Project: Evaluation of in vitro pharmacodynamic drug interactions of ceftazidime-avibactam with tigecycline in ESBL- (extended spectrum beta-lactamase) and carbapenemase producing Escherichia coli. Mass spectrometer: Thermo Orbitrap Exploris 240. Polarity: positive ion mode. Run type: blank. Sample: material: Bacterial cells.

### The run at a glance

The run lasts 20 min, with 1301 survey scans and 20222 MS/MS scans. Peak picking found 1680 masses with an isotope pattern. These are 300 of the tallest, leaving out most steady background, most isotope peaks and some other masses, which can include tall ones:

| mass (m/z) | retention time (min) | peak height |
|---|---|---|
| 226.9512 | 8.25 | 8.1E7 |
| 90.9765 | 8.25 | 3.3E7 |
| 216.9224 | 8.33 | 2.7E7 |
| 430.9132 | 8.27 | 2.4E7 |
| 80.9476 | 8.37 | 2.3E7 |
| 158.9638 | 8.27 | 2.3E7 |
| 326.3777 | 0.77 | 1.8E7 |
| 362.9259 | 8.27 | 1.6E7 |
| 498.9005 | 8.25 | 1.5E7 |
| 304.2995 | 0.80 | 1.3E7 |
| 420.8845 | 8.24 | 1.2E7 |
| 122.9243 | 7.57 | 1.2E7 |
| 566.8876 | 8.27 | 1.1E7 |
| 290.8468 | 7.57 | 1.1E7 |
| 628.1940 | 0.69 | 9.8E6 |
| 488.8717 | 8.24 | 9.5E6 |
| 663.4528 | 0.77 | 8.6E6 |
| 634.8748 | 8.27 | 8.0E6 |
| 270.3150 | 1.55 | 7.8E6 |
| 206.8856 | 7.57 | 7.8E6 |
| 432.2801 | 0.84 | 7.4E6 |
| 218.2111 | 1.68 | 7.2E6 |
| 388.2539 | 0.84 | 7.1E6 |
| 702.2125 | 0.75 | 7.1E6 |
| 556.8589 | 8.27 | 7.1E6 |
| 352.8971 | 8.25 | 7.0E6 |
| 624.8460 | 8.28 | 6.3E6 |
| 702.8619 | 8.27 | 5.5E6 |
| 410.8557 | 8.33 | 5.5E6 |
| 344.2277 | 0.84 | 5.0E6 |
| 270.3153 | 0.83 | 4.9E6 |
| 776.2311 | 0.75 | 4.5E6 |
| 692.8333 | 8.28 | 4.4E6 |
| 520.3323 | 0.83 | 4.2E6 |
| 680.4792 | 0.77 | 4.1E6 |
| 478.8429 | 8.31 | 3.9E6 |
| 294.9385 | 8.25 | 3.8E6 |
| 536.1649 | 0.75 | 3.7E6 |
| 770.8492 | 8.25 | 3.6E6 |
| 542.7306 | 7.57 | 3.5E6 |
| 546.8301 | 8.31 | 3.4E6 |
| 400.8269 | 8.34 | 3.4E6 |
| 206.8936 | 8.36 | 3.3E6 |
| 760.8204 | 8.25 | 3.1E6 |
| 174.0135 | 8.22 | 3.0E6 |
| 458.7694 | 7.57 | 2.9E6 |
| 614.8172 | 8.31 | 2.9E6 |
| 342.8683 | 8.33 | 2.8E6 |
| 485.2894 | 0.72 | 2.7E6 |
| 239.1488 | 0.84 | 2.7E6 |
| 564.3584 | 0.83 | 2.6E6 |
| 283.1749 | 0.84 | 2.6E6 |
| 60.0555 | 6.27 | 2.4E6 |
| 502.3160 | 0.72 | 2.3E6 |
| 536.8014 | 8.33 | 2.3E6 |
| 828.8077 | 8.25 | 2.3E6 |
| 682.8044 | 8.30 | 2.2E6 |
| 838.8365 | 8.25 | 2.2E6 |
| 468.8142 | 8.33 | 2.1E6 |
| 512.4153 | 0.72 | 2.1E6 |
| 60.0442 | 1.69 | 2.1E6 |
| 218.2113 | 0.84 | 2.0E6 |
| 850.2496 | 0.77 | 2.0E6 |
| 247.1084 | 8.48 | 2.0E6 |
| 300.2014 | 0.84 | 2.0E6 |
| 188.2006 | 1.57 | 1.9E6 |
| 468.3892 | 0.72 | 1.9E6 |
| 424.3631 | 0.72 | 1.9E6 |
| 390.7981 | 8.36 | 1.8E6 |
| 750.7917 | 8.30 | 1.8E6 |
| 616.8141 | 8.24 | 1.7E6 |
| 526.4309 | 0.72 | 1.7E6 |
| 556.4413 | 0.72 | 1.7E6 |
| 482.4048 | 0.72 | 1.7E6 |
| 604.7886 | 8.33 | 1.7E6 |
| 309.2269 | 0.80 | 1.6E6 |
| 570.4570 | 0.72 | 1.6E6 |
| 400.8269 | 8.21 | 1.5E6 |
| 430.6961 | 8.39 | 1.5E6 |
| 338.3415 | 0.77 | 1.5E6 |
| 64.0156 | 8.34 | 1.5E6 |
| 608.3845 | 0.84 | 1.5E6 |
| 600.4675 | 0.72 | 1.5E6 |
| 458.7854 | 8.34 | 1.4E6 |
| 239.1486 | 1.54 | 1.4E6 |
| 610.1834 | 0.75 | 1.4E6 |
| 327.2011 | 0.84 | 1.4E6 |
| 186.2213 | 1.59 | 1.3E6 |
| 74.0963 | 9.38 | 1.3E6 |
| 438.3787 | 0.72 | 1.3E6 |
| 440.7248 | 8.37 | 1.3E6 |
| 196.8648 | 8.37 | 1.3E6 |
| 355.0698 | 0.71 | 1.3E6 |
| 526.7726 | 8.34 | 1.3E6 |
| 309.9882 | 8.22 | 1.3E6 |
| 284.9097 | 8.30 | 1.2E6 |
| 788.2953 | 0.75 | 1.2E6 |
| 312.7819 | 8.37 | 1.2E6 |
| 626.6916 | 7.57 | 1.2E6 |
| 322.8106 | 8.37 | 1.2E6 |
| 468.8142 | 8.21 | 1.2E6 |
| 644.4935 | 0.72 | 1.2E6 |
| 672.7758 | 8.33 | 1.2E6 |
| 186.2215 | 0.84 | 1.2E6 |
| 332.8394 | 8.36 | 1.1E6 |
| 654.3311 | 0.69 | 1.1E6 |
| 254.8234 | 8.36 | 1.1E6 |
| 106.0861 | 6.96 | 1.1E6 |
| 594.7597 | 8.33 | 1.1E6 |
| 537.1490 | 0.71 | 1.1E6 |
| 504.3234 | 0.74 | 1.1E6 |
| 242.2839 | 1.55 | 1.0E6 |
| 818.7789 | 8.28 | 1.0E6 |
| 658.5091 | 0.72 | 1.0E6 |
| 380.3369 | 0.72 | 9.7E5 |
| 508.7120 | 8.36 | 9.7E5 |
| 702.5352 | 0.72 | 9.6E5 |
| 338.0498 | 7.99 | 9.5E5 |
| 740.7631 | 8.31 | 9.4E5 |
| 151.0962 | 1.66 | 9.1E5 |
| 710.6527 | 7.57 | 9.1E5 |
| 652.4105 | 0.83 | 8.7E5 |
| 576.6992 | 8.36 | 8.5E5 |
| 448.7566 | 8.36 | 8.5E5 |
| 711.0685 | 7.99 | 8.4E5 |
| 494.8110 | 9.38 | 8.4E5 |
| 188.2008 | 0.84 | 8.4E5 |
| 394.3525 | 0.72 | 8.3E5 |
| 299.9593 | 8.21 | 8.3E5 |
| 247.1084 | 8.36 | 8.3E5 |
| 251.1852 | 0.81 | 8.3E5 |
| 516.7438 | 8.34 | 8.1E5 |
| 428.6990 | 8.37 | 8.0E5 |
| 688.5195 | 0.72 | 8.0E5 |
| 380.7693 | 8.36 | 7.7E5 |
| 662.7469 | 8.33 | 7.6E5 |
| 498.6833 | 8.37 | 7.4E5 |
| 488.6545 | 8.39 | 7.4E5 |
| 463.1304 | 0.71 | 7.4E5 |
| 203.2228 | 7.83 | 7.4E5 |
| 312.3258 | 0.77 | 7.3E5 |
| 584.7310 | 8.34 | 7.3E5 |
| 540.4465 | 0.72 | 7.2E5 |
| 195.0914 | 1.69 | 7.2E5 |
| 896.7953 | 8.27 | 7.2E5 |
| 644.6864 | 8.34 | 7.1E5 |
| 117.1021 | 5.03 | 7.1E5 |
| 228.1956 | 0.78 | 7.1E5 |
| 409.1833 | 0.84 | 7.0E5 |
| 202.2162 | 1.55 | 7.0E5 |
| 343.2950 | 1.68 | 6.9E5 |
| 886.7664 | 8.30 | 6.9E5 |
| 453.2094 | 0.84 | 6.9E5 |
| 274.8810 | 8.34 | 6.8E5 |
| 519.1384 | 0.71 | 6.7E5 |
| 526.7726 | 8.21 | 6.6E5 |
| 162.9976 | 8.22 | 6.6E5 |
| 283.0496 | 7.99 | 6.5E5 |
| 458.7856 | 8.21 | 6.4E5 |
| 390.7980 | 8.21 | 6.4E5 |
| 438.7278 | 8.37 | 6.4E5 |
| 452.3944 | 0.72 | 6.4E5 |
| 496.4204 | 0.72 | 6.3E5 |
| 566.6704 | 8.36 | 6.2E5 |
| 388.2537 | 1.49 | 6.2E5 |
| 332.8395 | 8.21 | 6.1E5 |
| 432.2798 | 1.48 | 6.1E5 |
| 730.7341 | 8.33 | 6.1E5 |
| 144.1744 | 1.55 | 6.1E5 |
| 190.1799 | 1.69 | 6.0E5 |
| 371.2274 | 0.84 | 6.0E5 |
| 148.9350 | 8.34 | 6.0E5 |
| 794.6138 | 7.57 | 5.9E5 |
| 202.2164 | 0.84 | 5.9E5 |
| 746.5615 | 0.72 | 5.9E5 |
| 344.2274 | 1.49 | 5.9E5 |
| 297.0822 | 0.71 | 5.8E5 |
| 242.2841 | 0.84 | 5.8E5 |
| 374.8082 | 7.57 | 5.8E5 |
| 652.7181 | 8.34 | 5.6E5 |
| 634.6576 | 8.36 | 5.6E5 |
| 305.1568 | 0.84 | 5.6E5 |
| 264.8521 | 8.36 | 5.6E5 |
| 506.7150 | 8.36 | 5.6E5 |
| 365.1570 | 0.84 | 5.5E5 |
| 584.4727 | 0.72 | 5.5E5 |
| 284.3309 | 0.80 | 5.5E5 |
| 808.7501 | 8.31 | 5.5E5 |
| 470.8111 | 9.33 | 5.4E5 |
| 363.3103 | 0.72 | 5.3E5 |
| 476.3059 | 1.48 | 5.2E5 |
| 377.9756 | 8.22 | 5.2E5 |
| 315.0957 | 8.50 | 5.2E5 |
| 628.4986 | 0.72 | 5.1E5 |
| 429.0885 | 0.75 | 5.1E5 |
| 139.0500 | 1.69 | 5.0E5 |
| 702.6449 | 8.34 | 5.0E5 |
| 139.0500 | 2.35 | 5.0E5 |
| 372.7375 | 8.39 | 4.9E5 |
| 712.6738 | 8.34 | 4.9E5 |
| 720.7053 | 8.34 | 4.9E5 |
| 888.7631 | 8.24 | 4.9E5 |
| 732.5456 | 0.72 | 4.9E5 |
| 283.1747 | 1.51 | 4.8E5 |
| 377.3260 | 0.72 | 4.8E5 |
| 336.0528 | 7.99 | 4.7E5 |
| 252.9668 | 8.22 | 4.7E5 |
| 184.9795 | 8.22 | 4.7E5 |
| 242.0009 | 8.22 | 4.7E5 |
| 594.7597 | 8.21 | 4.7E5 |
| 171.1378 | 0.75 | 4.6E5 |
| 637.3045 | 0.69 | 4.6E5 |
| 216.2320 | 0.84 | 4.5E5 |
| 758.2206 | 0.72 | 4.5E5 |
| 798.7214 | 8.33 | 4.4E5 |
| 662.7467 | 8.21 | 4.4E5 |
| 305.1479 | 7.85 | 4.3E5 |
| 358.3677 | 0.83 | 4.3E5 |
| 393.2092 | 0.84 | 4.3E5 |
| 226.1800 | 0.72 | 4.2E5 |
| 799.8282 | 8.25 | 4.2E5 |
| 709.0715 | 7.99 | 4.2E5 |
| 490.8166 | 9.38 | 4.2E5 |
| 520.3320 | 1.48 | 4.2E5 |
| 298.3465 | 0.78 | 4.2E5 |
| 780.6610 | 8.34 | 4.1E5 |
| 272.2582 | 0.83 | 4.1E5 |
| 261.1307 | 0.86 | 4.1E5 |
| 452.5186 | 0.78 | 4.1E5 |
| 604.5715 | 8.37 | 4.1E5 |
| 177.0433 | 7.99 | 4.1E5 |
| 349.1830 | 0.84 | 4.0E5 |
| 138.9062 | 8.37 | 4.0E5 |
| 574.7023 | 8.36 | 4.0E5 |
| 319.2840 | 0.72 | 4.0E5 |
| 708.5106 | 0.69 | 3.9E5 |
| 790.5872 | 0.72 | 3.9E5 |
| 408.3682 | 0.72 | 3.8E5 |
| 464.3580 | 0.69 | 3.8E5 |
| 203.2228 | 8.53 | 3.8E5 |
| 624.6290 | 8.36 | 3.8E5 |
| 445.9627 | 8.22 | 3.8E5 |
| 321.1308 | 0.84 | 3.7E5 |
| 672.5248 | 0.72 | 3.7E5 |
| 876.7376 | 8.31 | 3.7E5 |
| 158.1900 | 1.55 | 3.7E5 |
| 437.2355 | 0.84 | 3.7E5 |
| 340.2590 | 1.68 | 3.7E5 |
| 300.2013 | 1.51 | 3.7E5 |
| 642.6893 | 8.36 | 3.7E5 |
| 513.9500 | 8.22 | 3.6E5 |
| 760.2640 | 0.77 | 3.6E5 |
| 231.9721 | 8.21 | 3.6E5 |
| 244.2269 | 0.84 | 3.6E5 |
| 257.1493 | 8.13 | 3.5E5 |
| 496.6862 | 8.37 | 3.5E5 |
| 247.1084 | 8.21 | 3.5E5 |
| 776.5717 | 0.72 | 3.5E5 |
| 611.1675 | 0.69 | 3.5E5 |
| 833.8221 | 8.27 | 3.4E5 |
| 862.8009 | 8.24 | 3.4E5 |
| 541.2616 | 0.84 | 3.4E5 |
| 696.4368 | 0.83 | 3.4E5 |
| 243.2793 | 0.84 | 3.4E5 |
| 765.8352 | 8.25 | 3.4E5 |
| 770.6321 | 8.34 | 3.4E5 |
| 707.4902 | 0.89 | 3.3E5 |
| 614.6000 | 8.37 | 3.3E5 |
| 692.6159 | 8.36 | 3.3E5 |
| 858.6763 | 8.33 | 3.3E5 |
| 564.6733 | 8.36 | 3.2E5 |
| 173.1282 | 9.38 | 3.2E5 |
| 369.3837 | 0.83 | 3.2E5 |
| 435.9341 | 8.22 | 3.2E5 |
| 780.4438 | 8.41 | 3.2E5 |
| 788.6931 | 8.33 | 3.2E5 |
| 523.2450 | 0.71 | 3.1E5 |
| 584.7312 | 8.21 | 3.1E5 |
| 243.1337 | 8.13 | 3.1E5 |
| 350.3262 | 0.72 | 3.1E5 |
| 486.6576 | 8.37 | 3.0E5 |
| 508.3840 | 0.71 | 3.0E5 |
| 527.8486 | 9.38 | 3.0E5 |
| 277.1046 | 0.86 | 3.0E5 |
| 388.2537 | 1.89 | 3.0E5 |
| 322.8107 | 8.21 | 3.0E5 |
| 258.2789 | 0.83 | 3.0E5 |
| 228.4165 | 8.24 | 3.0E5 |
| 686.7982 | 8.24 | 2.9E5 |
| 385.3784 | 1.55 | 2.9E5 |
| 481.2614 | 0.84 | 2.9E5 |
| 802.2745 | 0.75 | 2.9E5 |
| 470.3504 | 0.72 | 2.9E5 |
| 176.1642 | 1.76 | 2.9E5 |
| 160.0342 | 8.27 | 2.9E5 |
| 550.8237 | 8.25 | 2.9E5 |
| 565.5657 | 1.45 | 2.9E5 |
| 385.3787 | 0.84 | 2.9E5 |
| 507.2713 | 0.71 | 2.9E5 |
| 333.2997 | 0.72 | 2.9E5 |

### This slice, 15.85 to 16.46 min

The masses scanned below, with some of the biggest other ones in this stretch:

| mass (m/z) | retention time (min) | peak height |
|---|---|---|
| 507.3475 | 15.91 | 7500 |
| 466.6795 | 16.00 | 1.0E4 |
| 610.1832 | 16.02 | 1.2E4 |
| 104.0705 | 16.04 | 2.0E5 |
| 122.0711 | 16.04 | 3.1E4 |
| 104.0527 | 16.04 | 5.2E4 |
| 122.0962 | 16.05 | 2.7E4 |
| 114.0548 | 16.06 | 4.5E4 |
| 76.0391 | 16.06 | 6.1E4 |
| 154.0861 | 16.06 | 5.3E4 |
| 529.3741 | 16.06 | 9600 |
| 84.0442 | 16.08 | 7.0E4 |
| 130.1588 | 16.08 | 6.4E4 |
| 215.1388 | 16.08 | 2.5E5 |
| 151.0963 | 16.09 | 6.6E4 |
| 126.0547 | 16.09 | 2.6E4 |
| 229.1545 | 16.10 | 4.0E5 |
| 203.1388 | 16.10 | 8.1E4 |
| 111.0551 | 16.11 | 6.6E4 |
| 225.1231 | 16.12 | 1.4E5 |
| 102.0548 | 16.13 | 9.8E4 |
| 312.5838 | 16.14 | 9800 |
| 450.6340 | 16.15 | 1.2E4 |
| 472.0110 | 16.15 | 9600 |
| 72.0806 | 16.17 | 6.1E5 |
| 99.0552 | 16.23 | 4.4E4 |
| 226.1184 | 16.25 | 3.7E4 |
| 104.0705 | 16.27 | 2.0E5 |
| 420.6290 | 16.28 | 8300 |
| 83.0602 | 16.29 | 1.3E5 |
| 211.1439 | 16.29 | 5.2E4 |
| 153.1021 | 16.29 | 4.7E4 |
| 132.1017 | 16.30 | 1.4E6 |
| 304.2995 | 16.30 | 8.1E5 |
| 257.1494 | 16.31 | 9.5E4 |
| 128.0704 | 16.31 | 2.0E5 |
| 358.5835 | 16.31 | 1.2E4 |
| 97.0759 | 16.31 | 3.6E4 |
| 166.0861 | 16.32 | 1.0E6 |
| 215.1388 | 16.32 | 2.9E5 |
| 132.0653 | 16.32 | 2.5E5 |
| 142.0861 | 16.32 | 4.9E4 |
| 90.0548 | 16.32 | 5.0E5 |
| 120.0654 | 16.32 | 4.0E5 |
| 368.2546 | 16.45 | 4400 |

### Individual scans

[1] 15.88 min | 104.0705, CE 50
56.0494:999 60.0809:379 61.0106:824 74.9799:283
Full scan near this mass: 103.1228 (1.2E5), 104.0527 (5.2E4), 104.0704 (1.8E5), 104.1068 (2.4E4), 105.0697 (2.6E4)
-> Likely formula C4H9NO2 ([M+H]+, ion C4H10NO2+).
Assigned peaks:
- 60.0809: C3H10N+ (loss of CO2)
- 56.0494: C3H6N+ (loss of CH4O2)
Possible structures for C4H9NO2 [M+H]+ (probability):
- (3-aminooxetan-3-yl)methanol, NC1(CO)COC1 0.11
- none of these 0.89

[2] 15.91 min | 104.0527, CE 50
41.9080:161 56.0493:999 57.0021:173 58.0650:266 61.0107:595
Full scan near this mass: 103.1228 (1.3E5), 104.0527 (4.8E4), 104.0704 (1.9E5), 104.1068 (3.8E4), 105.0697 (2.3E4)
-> Ion formula C4H10NS+; adduct and structure open. May be an in-source fragment.
Assigned peaks:
- 61.0107: C2H5S+ (loss of C2H5N)
- 58.0650: C3H8N+ (loss of CH2S)
- 56.0493: C3H6N+ (loss of CH4S)

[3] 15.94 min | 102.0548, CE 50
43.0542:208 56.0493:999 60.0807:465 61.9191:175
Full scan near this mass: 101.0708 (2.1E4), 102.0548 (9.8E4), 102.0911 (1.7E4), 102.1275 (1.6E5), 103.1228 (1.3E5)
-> Ion formula C4H8NO2+; adduct and structure open. Likely class: Carboxylic acids and derivatives. May be an in-source fragment.
Assigned peaks:
- 56.0493: C3H6N+ (loss of CH2O2)
- 43.0542: C3H7+ (loss of CHNO2)

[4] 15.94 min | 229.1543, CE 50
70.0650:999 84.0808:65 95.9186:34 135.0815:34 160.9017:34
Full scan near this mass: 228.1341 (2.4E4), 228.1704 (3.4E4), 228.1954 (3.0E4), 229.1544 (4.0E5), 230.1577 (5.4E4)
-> Likely formula C11H20N2O3 ([M+H]+, ion C11H21N2O3+). Likely class: Carboxylic acids and derivatives.
Assigned peaks:
- 84.0808: C5H10N+
- 70.0650: C4H8N+

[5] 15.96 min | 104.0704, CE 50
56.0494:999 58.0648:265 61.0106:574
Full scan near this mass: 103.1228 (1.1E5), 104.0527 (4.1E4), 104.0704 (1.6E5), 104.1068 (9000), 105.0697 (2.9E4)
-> Likely formula C4H9NO2 ([M+H]+, ion C4H10NO2+).
Assigned peaks:
- 58.0648: C3H8N+ (loss of CH2O2)
- 56.0494: C3H6N+ (loss of CH4O2)
Possible structures for C4H9NO2 [M+H]+ (probability):
- (3-aminooxetan-3-yl)methanol, NC1(CO)COC1 0.11
- none of these 0.89

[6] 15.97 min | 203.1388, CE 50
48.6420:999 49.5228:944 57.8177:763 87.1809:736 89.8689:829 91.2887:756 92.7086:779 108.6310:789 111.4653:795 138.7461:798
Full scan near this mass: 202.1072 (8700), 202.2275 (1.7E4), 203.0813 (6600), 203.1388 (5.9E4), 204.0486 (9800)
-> Ion formula C9H19N2O3+; adduct and structure open. This scan alone may not settle the call. Much of the strong signal is not assigned to this ion.

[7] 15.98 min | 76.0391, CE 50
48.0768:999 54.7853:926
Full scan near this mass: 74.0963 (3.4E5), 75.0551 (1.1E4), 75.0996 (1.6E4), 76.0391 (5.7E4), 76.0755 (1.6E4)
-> Ion formula probably C2H6NO2+. This scan alone may not settle the call. Much of the strong signal is not assigned to this ion.

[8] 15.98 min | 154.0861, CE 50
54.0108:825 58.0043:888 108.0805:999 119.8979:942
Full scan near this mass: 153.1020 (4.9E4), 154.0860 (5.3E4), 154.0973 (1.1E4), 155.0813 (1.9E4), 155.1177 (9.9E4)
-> Ion formula C8H12NO2+; adduct and structure open.
Assigned peaks:
- 108.0805: C7H10N+ (loss of CH2O2)

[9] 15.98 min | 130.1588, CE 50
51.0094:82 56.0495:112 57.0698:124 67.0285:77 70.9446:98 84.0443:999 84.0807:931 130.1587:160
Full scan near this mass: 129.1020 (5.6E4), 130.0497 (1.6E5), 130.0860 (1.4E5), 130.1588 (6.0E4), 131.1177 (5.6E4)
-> Ion formula probably C8H20N+. This spectrum alone may not be enough to confirm it. Much of the strong signal is not assigned to this ion. The spectrum may be mixed.

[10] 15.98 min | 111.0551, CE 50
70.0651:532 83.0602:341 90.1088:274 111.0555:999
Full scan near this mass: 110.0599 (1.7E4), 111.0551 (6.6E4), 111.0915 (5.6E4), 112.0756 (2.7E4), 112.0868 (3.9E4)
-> Ion formula probably C5H7N2O+.

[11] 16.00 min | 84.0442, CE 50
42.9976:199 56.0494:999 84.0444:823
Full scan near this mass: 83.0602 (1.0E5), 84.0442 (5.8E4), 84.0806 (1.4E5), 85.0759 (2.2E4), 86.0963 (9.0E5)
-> Likely formula C4H5NO ([M+H]+, ion C4H6NO+). This scan alone may not settle the call. The spectrum may be mixed.
Assigned peaks:
- 84.0444: C4H6NO+ (precursor)
- 56.0494: C3H6N+ (loss of CO)

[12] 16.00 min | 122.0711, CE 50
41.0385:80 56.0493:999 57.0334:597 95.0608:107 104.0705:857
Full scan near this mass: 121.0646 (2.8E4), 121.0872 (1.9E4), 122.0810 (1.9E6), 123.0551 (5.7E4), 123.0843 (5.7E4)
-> Unknown. The spectrum may be mixed.

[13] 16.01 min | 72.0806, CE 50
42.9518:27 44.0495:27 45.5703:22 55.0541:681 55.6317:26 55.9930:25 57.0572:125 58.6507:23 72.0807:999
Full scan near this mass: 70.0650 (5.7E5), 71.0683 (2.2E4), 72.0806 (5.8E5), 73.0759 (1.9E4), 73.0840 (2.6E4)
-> Ion formula C4H10N+; adduct and structure open. May be an in-source fragment.
Assigned peaks:
- 72.0807: C4H10N+ (precursor)
- 55.0541: C4H7+ (loss of NH3)

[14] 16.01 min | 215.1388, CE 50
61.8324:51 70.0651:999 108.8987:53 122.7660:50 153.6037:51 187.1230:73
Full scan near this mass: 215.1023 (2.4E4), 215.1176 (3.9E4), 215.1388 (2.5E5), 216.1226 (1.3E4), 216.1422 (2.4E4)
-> Ion formula probably C10H19N2O3+. Likely class: Carboxylic acids and derivatives.
Assigned peaks:
- 70.0651: C4H8N+

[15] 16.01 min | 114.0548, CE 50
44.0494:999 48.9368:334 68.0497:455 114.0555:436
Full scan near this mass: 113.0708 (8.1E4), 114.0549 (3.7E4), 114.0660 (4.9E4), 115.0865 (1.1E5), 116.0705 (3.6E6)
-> Likely formula C5H7NO2 ([M+H]+, ion C5H8NO2+). Likely class: Carboxylic acids and derivatives. The spectrum may be mixed.
Assigned peaks:
- 114.0555: C5H8NO2+ (precursor)
- 68.0497: C4H6N+ (loss of CH2O2)
- 44.0494: C2H6N+ (loss of C3H2O2)
Possible structures for C5H7NO2 [M+H]+ (probability):
- Propargylglycine, C#CCC(N)C(=O)O 0.25
- Acetic acid, 2-(prop-2-ynylamino)-, C#CCNCC(=O)O 0.05
- 2,5-Dihydro-1H-pyrrole-2-carboxylic acid, O=C(O)C1C=CCN1 0.05
- none of these 0.65

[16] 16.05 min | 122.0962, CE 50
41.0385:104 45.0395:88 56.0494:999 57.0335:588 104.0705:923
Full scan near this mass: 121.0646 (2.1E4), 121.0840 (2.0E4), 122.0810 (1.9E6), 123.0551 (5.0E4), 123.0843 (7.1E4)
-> Ion formula C8H12N+; adduct and structure open. The spectrum may be mixed.

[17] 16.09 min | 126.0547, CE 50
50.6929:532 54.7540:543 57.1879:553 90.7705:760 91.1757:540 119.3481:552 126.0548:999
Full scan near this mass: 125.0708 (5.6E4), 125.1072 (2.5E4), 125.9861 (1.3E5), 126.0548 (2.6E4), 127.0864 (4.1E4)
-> Ion formula C6H8NO2+; adduct and structure open. This scan alone may not settle the call. Much of the strong signal is not assigned to this ion. The spectrum may be mixed.

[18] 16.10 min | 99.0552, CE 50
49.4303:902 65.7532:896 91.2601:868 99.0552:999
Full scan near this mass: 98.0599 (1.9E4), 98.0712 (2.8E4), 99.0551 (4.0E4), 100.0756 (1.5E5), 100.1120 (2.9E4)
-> Ion formula probably C4H7N2O+. May be an in-source fragment. Much of the strong signal is not assigned to this ion.

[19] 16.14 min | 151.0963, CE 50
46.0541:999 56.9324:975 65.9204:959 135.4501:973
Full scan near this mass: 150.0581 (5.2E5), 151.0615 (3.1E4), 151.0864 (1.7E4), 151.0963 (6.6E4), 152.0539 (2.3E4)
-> Ion formula probably C6H15O4+. Much of the strong signal is not assigned to this ion. The spectrum may be mixed.

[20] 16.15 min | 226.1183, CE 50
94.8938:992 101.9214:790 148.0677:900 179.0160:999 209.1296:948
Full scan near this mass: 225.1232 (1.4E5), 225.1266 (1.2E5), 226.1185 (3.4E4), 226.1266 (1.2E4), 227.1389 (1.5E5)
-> Ion formula C10H16N3O3+; adduct and structure open. This ion alone may not settle the call. Much of the strong signal is not assigned to this ion. The spectrum may be mixed.

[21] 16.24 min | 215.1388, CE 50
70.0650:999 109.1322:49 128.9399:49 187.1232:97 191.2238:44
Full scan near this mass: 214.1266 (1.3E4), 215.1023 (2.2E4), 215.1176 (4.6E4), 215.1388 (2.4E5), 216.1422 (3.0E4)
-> Ion formula probably C10H19N2O3+.
Assigned peaks:
- 70.0650: C4H8N+

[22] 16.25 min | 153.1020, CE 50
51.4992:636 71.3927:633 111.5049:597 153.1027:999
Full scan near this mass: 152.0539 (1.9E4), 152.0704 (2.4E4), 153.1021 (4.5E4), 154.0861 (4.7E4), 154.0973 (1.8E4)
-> Ion formula probably C8H13N2O+. May be an in-source fragment. Much of the strong signal is not assigned to this ion.

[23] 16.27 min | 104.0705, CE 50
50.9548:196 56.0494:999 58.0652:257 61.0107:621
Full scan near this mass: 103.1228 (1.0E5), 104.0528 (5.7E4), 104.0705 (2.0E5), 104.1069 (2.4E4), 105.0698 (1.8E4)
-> Likely formula C4H9NO2 ([M+H]+, ion C4H10NO2+).
Assigned peaks:
- 58.0652: C3H8N+ (loss of CH2O2)
- 56.0494: C3H6N+ (loss of CH4O2)
Possible structures for C4H9NO2 [M+H]+ (probability):
- (3-aminooxetan-3-yl)methanol, NC1(CO)COC1 0.11
- none of these 0.89

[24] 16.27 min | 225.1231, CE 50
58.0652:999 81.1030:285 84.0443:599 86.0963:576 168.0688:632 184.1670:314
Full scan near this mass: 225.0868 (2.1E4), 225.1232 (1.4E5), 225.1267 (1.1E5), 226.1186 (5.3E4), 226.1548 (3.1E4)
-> Ion formula C11H17N2O3+; adduct and structure open. This scan alone may not settle the call. The spectrum may be mixed.
Assigned peaks:
- 86.0963: C5H12N+
- 84.0443: C4H6NO+
- 58.0652: C3H8N+

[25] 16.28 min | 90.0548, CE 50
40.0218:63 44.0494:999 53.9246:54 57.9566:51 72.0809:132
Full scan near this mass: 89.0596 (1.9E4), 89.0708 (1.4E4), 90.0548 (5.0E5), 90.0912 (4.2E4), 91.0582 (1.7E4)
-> Ion formula C3H8NO2+; adduct and structure open. This scan alone may not settle the call.
Assigned peaks:
- 44.0494: C2H6N+ (loss of CH2O2)

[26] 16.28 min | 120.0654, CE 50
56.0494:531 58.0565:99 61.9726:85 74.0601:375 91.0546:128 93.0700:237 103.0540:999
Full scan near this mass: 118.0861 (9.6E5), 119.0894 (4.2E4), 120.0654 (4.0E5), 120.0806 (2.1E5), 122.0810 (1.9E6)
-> Ion formula C4H10NO3+; adduct and structure open.

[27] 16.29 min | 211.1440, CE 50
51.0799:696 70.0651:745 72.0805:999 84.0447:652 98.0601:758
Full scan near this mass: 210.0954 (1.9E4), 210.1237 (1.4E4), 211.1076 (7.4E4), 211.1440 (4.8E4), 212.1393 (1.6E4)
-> Ion formula C11H19N2O2+; adduct and structure open.
Assigned peaks:
- 98.0601: C5H8NO+
- 84.0447: C4H6NO+
- 72.0805: C4H10N+
- 70.0651: C4H8N+

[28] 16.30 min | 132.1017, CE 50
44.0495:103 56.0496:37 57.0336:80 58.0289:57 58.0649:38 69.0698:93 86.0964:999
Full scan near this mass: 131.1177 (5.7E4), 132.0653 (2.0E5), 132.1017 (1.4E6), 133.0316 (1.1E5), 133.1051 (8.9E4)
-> Likely Leucine, CC(C)CC(N)C(=O)O or a close isomer (C6H13NO2, [M+H]+).
Assigned peaks:
- 86.0964: C5H12N+ (loss of CH2O2)
- 69.0698: C5H9+ (loss of CH5NO2)
- 58.0289: C2H4NO+ (loss of C4H10O)
- 57.0336: C3H5O+ (loss of C3H9NO)
- 44.0495: C2H6N+ (loss of C4H8O2)

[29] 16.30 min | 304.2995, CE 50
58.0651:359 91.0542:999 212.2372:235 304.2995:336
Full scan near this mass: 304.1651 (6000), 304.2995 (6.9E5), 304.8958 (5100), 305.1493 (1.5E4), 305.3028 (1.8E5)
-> Ion formula C21H38N+; adduct and structure open. Likely class: Benzene and substituted derivatives.
Assigned peaks:
- 304.2995: C21H38N+ (precursor)
- 212.2372: C14H30N+ (loss of C7H8)
- 91.0542: C7H7+
- 58.0651: C3H8N+

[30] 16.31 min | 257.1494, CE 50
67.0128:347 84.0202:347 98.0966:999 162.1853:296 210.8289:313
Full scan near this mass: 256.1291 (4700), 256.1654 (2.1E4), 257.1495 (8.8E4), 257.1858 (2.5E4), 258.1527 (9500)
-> Ion formula probably C12H21N2O4+. This scan alone may not settle the call.
Assigned peaks:
- 98.0966: C6H12N+

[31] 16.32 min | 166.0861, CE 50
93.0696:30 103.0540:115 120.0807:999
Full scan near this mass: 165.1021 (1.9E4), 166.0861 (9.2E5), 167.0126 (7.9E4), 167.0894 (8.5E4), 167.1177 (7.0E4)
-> C9H11NO2, seen as [M+H]+; assigned to Phenylalanine, NC(Cc1ccccc1)C(=O)O. Likely class: Carboxylic acids and derivatives.
Assigned peaks:
- 120.0807: C8H10N+ phenylalanine immonium
- 103.0540: C8H7+ (loss of CH5NO2)
Possible structures for C9H11NO2 [M+H]+ (probability):
- Phenylalanine, NC(Cc1ccccc1)C(=O)O 0.94
- none of these 0.06

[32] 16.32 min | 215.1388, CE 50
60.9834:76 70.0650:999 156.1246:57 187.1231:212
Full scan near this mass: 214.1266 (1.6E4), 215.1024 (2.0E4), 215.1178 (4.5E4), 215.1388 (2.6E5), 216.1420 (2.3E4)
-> Ion formula probably C10H19N2O3+. Likely class: Carboxylic acids and derivatives.
Assigned peaks:
- 70.0650: C4H8N+

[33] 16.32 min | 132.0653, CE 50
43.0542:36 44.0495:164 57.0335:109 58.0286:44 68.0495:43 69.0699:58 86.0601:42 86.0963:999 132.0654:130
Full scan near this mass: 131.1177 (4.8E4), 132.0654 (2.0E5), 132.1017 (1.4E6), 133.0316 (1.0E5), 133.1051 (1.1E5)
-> Ion formula C5H10NO3+; adduct and structure open. Much of the strong signal is not assigned to this ion. The spectrum may be mixed.

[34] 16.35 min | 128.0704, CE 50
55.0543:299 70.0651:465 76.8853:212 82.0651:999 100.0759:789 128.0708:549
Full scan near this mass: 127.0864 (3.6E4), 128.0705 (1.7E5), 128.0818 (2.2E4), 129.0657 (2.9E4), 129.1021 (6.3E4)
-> Likely formula C6H9NO2 ([M+H]+, ion C6H10NO2+).
Assigned peaks:
- 128.0708: C6H10NO2+ (precursor)
- 100.0759: C5H10NO+ (loss of CO)
- 82.0651: C5H8N+ (loss of CH2O2)
- 70.0651: C4H8N+ (loss of C2H2O2)
- 55.0543: C4H7+ (loss of C2H3NO2)

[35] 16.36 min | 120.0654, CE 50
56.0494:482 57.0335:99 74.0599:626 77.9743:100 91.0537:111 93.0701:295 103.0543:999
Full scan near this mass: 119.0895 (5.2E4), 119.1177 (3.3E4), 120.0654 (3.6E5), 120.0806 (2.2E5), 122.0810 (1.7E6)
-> Ion formula C4H10NO3+; adduct and structure open.

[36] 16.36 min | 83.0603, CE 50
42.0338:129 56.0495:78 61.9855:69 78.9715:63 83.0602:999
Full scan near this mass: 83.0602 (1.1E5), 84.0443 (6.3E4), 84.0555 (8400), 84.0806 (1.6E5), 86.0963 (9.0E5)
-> Ion formula C4H7N2+; adduct and structure open.
Assigned peaks:
- 83.0602: C4H7N2+ (precursor)
- 56.0495: C3H6N+ (loss of HCN)
- 42.0338: C2H4N+ (loss of C2H3N)

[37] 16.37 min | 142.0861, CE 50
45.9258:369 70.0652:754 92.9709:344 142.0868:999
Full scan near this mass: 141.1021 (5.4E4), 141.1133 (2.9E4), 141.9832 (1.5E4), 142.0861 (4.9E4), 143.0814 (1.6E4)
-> Likely formula C7H11NO2 ([M+H]+, ion C7H12NO2+).
Assigned peaks:
- 142.0868: C7H12NO2+ (precursor)
- 70.0652: C4H8N+ (loss of C3H4O2)

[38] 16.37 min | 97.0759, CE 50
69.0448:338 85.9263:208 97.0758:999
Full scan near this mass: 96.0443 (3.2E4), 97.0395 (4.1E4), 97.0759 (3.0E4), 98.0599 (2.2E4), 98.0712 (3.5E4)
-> Ion formula probably C5H9N2+. This ion alone may not settle the call. The spectrum may be mixed.
Assigned peaks:
- 97.0758: C5H9N2+ (precursor)
- 69.0448: C3H5N2+ (loss of C2H4)

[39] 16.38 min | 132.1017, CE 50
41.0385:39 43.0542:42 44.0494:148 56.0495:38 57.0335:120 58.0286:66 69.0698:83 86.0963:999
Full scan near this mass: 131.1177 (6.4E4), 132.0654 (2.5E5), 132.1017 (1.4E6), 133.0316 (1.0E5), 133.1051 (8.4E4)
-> Formula C6H13NO2, ion [M+H]+. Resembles Leucine (CC(C)CC(N)C(=O)O) but not peak for peak; possibly an isomer. The isomer Norleucine (CCCCC(N)C(=O)O) fits about as well.
Assigned peaks:
- 86.0963: C5H12N+ (loss of CH2O2)
- 69.0698: C5H9+ (loss of CH5NO2)
- 44.0494: C2H6N+ (loss of C4H8O2)
- 43.0542: C3H7+ (loss of C3H7NO2)
- 41.0385: C3H5+ (loss of C3H9NO2)

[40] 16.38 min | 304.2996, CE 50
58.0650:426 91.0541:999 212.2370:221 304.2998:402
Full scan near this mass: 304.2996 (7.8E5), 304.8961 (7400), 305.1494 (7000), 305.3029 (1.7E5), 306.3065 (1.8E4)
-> Ion formula C21H38N+; adduct and structure open. Likely class: Benzene and substituted derivatives.
Assigned peaks:
- 304.2998: C21H38N+ (precursor)
- 212.2370: C14H30N+ (loss of C7H8)
- 91.0541: C7H7+
- 58.0650: C3H8N+

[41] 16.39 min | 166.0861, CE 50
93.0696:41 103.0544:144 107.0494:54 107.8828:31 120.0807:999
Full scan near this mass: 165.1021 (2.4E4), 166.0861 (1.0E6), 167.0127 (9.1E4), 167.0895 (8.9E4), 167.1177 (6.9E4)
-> C9H11NO2, seen as [M+H]+; assigned to Phenylalanine, NC(Cc1ccccc1)C(=O)O. Likely class: Carboxylic acids and derivatives.
Assigned peaks:
- 120.0807: C8H10N+ phenylalanine immonium
- 107.0494: C7H7O+ (loss of C2H5NO)
- 103.0544: C8H7+ (loss of CH5NO2)
- 93.0696: C7H9+ (*Cc1ccccc1)
Possible structures for C9H11NO2 [M+H]+ (probability):
- Phenylalanine, NC(Cc1ccccc1)C(=O)O 0.94
- none of these 0.06

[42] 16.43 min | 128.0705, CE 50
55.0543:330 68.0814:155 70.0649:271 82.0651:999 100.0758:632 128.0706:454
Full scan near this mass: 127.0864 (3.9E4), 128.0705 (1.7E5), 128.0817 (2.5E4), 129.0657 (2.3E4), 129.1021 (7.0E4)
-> Likely formula C6H9NO2 ([M+H]+, ion C6H10NO2+).
Assigned peaks:
- 128.0706: C6H10NO2+ (precursor)
- 100.0758: C5H10NO+ (loss of CO)
- 82.0651: C5H8N+ (loss of CH2O2)
- 70.0649: C4H8N+ (loss of C2H2O2)
- 55.0543: C4H7+ (loss of C2H3NO2)

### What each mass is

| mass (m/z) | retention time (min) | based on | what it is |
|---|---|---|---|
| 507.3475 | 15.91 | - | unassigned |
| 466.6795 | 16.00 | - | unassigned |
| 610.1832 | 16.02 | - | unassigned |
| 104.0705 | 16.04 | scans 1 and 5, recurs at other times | probably C4H9NO2 [M+H]+ (perhaps background, or a peak's tail) |
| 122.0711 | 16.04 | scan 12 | unassigned |
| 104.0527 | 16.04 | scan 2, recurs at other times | C4H10NS+ (perhaps background, or a peak's tail) |
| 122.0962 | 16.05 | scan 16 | probably C8H12N+ (the spectrum may be mixed) |
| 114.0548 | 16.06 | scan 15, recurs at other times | probably C5H7NO2 [M+H]+ (the spectrum may be mixed) (perhaps background, or a peak's tail) |
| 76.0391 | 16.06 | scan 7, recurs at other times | tentatively C2H6NO2+ (the spectrum may be mixed) (perhaps background, or a peak's tail) |
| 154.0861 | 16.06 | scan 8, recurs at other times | C8H12NO2+ (perhaps background, or a peak's tail) |
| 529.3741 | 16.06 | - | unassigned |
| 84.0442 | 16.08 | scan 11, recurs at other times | probably C4H5NO [M+H]+ (the spectrum may be mixed) (perhaps background, or a peak's tail) |
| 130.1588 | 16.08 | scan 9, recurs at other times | tentatively C8H20N+ (the spectrum may be mixed) (perhaps background, or a peak's tail) |
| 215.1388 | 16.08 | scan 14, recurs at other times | tentatively C10H19N2O3+ (perhaps background, or a peak's tail) |
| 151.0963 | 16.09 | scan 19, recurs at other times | tentatively C6H15O4+ (the spectrum may be mixed) (perhaps background, or a peak's tail) |
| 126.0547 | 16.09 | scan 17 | probably C6H8NO2+ (the spectrum may be mixed) |
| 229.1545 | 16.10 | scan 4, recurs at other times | probably C11H20N2O3 [M+H]+ (perhaps background, or a peak's tail) |
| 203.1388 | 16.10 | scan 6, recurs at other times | probably C9H19N2O3+ (the spectrum may be mixed) (perhaps background, or a peak's tail) |
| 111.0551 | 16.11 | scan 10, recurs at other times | tentatively C5H7N2O+ (perhaps background, or a peak's tail) |
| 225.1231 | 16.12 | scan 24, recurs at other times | probably C11H17N2O3+ (the spectrum may be mixed) (perhaps background, or a peak's tail) |
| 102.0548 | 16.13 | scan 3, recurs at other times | C4H8NO2+ (perhaps background, or a peak's tail) |
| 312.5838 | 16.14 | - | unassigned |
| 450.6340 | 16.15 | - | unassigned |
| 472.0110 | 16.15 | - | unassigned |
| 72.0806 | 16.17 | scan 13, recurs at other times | C4H10N+ (perhaps background, or a peak's tail) |
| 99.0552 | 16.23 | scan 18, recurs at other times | tentatively C4H7N2O+ (the spectrum may be mixed) (perhaps background, or a peak's tail) |
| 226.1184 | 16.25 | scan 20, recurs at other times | probably C10H16N3O3+ (the spectrum may be mixed) (perhaps background, or a peak's tail) |
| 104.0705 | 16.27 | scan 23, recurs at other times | probably C4H9NO2 [M+H]+ (perhaps background, or a peak's tail) |
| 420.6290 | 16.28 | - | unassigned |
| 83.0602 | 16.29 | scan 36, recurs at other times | C4H7N2+ (perhaps background, or a peak's tail) |
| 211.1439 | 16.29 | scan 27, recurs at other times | C11H19N2O2+ (perhaps background, or a peak's tail) |
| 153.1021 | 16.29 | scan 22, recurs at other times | tentatively C8H13N2O+ (the spectrum may be mixed) (perhaps background, or a peak's tail) |
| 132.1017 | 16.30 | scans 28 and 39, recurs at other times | likely Leucine or an isomer, C6H13NO2 [M+H]+ (perhaps background, or a peak's tail) |
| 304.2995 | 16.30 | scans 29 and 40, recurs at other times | C21H38N+ (perhaps background, or a peak's tail) |
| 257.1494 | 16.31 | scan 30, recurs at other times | tentatively C12H21N2O4+ (perhaps background, or a peak's tail) |
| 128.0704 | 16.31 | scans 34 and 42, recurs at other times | probably C6H9NO2 [M+H]+ (perhaps background, or a peak's tail) |
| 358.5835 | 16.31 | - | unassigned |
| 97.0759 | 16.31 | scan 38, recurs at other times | tentatively C5H9N2+ (the spectrum may be mixed) (perhaps background, or a peak's tail) |
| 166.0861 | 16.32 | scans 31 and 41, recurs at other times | Phenylalanine, C9H11NO2 [M+H]+ (perhaps background, or a peak's tail) |
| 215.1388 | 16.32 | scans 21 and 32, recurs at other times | tentatively C10H19N2O3+ (perhaps background, or a peak's tail) |
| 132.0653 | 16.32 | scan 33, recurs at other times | probably C5H10NO3+ (the spectrum may be mixed) (perhaps background, or a peak's tail) |
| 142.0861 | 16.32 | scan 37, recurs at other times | probably C7H11NO2 [M+H]+ (perhaps background, or a peak's tail) |
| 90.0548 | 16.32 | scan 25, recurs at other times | probably C3H8NO2+ (perhaps background, or a peak's tail) |
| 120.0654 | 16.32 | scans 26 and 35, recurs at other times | probably C4H10NO3+ (perhaps background, or a peak's tail) |
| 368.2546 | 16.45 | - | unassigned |